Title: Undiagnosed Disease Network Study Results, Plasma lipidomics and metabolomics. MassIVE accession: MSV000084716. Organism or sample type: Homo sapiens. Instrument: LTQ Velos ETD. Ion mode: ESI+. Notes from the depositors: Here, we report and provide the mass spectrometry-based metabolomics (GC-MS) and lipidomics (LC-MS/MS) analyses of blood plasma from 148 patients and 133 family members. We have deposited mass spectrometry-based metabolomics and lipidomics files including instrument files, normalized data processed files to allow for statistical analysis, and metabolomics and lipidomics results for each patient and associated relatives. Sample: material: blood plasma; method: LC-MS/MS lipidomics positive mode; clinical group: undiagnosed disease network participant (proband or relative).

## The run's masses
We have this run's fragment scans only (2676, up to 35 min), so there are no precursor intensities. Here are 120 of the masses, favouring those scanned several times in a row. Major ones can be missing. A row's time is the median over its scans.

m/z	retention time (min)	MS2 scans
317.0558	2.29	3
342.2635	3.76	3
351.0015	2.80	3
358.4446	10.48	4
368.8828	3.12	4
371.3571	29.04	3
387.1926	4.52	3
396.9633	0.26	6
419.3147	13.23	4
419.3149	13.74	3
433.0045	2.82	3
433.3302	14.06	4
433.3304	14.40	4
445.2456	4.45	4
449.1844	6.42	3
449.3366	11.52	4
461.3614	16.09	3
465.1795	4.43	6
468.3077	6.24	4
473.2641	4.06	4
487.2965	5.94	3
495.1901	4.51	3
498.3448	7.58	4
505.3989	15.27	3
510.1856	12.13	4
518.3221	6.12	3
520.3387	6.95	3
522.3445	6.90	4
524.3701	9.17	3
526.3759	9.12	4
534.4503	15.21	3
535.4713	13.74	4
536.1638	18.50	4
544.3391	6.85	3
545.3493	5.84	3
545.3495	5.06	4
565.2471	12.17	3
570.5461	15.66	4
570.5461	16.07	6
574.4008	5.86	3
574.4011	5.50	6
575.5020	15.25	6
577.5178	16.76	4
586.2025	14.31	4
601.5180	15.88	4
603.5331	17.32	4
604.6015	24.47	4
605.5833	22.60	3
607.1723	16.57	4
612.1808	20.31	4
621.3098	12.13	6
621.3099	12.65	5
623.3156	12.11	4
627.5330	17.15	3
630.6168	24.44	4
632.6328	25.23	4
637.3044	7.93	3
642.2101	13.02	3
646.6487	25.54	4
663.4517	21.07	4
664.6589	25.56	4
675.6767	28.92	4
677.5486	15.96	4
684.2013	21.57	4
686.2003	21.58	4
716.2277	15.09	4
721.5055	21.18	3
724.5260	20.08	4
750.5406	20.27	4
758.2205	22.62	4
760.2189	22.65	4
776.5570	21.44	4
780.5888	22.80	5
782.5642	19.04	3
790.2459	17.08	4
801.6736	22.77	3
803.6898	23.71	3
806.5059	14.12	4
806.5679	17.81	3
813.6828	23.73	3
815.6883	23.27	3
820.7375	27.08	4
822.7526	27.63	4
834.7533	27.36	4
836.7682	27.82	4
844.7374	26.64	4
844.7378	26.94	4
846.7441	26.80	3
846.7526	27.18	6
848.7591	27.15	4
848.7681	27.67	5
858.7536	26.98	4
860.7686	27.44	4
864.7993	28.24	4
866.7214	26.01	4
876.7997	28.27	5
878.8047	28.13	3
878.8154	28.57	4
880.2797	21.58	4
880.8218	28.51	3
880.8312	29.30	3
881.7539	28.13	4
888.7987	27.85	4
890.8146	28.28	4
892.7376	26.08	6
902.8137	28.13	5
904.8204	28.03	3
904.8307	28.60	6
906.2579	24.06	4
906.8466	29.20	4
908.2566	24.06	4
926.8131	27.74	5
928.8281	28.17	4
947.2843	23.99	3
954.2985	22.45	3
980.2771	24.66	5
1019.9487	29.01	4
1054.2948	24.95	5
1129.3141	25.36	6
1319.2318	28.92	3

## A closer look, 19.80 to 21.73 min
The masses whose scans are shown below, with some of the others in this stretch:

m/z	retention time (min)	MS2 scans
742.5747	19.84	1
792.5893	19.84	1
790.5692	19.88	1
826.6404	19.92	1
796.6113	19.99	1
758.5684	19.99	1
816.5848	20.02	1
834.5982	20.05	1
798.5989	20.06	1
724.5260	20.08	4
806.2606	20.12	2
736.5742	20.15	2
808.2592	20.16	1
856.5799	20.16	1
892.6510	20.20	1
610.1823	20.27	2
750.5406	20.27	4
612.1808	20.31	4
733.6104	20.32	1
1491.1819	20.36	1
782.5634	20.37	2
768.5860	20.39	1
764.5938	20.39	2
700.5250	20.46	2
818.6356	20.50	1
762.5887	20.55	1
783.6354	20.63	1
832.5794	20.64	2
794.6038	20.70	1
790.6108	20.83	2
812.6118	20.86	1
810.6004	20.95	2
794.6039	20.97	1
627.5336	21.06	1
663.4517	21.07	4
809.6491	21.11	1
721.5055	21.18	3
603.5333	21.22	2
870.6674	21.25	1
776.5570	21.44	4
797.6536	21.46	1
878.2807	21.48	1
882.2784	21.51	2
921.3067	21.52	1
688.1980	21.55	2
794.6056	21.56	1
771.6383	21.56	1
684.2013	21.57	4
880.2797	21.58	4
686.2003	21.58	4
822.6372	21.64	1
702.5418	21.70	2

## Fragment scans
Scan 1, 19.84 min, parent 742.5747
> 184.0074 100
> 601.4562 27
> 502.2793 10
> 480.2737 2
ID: Ion formula probably C42H81NO7P+. This scan alone may not settle the call.

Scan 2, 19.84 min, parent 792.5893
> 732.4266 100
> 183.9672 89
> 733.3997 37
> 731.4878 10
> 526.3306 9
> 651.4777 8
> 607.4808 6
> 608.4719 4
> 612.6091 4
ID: Ion formula probably C46H83NO7P+. This scan alone may not settle the call. Much of the strong signal is not assigned to this ion.

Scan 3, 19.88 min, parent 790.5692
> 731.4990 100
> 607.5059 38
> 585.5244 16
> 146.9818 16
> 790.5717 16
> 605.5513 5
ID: C44H82NNaO7P+; most likely C44H82NO7P as [M+Na]+. No structure assigned.
Annotated peaks: 790.5717 precursor; 731.4990 C41H73NaO7P+; 605.5513 C39H73O4+; 585.5244 C39H69O3+; 146.9818 C2H5NaO4P+

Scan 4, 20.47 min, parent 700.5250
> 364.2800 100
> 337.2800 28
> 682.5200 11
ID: Ion formula probably C39H75NO7P+. This scan alone may not settle the call.

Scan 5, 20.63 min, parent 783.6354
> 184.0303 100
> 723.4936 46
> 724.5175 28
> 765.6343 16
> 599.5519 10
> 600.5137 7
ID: Likely the lipid SM 40:3;O2 (C45H87N2O6P, [M+H]+). This scan alone may not settle the call.

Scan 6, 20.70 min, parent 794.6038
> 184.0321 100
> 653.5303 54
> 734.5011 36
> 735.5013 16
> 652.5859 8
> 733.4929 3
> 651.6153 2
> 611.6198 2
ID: Ion formula probably C46H85NO7P+. This scan alone may not settle the call.

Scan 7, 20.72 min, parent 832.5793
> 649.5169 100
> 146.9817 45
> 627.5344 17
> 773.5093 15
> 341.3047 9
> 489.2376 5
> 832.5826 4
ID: A weak lead: PC 38:4, C46H84NO8P, [M+Na]+.
Annotated peaks: 832.5826 precursor; 773.5093 C43H75NaO8P+; 627.5344 C41H71O4+; 489.2376 C25H39NaO6P+; 341.3047 C21H41O3+; 146.9817 C2H5NaO4P+

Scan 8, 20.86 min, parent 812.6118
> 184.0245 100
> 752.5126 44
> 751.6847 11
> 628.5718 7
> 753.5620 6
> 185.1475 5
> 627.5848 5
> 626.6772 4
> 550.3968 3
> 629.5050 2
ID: C46H87NO8P+; most likely C46H86NO8P as [M+H]+. No structure assigned. Likely class: Glycerophospholipids. This scan alone may not settle the call.
Annotated peaks: 627.5848 C39H80O3P+; 184.0245 C7H6NO5+

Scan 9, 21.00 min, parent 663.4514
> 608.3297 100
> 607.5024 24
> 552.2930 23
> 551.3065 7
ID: Ion formula C42H64O4P+; adduct and structure open. This scan alone may not settle the call. Much of the strong signal is not assigned to this ion.

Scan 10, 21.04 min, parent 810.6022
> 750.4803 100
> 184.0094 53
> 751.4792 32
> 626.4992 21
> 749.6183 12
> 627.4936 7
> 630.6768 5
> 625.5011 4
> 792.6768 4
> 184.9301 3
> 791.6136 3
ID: Ion formula probably C46H85NO8P+. This scan alone may not settle the call. Much of the strong signal is not assigned to this ion.

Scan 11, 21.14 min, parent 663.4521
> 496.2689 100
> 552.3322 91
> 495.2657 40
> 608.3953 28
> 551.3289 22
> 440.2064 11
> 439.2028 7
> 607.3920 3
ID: [M+H]+ of C42H63O4P, probably Tris(2,4-di-tert-butylphenyl)phosphate, CC(C)(C)c1ccc(OP(=O)(Oc2ccc(C(C)(C)C)cc2C(C)(C)C)Oc2ccc(C(C)(C)C)cc2C(C)(C)C)c(C(C)(C)C)c1.

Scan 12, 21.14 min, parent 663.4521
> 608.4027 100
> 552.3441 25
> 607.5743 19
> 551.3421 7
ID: Ion formula C42H64O4P+; adduct and structure open. This scan alone may not settle the call.

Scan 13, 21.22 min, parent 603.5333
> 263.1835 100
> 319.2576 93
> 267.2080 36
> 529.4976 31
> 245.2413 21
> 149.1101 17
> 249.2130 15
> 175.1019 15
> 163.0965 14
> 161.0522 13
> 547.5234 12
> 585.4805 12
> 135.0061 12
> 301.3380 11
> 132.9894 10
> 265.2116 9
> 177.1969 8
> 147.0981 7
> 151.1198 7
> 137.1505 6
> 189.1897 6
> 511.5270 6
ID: Ion formula probably C39H71O4+. Much of the strong signal is not assigned to this ion.

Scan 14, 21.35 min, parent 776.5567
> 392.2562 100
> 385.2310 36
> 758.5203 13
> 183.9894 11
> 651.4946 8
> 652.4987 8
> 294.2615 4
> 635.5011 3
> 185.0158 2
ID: Ion formula C45H79NO7P+; adduct and structure open. Likely class: Glycerophospholipids. This scan alone may not settle the call.
Annotated peaks: 392.2562 C19H39NO5P+

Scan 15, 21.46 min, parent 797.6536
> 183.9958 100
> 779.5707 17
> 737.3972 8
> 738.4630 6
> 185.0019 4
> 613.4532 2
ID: Ion formula probably C46H90N2O6P+. This scan alone may not settle the call.

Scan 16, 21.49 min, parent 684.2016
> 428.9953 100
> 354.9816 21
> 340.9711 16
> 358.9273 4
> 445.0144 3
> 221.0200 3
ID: Reads as siloxane background ion. This scan alone may not settle the call.

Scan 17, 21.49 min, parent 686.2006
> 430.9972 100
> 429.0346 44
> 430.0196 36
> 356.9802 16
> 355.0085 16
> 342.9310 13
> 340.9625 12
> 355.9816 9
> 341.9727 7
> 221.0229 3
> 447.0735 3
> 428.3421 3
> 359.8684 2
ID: Reads as siloxane background ion. This scan alone may not settle the call.

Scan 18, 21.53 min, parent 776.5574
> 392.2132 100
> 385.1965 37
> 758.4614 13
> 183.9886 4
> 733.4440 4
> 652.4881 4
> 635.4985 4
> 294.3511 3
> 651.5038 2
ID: Ion formula C45H79NO7P+; adduct and structure open. This scan alone may not settle the call.

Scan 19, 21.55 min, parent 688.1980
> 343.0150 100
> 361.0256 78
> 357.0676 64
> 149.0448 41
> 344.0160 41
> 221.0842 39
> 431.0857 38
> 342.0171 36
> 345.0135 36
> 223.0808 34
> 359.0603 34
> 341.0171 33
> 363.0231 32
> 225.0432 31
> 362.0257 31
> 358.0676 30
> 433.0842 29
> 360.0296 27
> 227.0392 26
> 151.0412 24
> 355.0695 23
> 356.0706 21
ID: By mass alone: 149.0448 C5H9O5+.

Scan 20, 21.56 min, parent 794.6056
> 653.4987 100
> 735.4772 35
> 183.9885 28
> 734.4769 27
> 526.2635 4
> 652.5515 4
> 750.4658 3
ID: Ion formula probably C46H85NO7P+. This scan alone may not settle the call. Much of the strong signal is not assigned to this ion.

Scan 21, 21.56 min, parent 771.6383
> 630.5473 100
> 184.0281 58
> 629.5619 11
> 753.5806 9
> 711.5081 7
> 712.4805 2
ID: A weak lead: SM 39:2;O2, C44H87N2O6P, [M+H]+. This scan alone may not settle the call.
Annotated peaks: 629.5619 C38H78O4P+; 184.0281 C8H9O3P+•

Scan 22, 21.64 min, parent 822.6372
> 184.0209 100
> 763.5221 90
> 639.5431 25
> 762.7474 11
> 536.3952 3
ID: Ion formula probably C48H89NO7P+. This scan alone may not settle the call. Much of the strong signal is not assigned to this ion.

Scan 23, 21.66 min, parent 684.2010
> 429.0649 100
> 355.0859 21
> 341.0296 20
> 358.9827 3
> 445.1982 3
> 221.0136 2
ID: Reads as siloxane background ion. This scan alone may not settle the call.

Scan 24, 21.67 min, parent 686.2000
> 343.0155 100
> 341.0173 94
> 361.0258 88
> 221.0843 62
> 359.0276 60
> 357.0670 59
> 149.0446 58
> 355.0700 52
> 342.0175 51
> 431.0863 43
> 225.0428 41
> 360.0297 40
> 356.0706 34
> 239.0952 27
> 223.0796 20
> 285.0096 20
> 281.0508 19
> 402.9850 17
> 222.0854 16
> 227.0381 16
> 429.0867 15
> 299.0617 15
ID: By mass alone: 149.0446 C5H9O5+.

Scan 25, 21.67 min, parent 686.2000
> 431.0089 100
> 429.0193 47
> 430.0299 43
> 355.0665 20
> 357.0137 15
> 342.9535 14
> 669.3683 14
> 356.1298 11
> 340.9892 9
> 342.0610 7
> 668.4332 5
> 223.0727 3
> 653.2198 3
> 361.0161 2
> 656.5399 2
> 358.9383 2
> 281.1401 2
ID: Reads as siloxane background ion. This scan alone may not settle the call.

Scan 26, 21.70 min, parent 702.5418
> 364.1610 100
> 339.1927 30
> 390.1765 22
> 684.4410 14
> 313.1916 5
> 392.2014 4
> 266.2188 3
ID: Ion formula C39H77NO7P+; adduct and structure open. This scan alone may not settle the call.

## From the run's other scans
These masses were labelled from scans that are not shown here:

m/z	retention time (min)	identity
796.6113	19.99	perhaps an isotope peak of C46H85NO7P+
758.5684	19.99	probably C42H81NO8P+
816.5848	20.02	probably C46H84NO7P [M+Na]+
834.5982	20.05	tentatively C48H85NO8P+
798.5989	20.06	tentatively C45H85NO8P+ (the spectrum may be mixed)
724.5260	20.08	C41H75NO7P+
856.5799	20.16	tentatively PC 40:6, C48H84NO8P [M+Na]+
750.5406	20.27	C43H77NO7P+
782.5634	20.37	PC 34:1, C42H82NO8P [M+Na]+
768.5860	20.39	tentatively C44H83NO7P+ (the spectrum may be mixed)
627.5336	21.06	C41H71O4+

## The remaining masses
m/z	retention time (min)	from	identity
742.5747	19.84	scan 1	tentatively C42H81NO7P+
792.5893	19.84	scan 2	tentatively C46H83NO7P+ (the spectrum may be mixed)
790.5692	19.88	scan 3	probably C44H82NO7P [M+Na]+
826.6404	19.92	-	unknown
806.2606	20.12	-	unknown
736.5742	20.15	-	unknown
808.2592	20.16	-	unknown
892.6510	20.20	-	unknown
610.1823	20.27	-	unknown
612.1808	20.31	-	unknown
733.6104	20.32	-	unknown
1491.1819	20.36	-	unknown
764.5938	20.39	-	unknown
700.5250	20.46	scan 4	tentatively C39H75NO7P+
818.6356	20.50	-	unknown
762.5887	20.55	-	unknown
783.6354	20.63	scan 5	likely SM 40:3;O2, C45H87N2O6P [M+H]+
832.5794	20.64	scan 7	tentatively PC 38:4, C46H84NO8P [M+Na]+
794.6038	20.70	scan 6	tentatively C46H85NO7P+
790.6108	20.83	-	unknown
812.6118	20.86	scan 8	probably C46H86NO8P [M+H]+
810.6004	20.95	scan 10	tentatively C46H85NO8P+ (the spectrum may be mixed)
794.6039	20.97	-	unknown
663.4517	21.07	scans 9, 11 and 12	likely Tris(2,4-di-tert-butylphenyl)phosphate, C42H63O4P [M+H]+, usually a lab contaminant
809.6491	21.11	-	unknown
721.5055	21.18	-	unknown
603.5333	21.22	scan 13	tentatively C39H71O4+ (the spectrum may be mixed)
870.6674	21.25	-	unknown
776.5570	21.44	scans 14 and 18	probably C45H79NO7P+
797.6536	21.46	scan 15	tentatively C46H90N2O6P+
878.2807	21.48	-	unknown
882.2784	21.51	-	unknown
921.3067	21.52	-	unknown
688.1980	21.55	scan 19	unknown
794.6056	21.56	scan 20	tentatively C46H85NO7P+ (the spectrum may be mixed)
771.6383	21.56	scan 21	tentatively SM 39:2;O2, C44H87N2O6P [M+H]+
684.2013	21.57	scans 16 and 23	probably a siloxane background ion
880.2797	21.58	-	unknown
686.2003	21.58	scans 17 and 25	probably a siloxane background ion
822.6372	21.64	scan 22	tentatively C48H89NO7P+ (the spectrum may be mixed)
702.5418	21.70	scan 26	probably C39H77NO7P+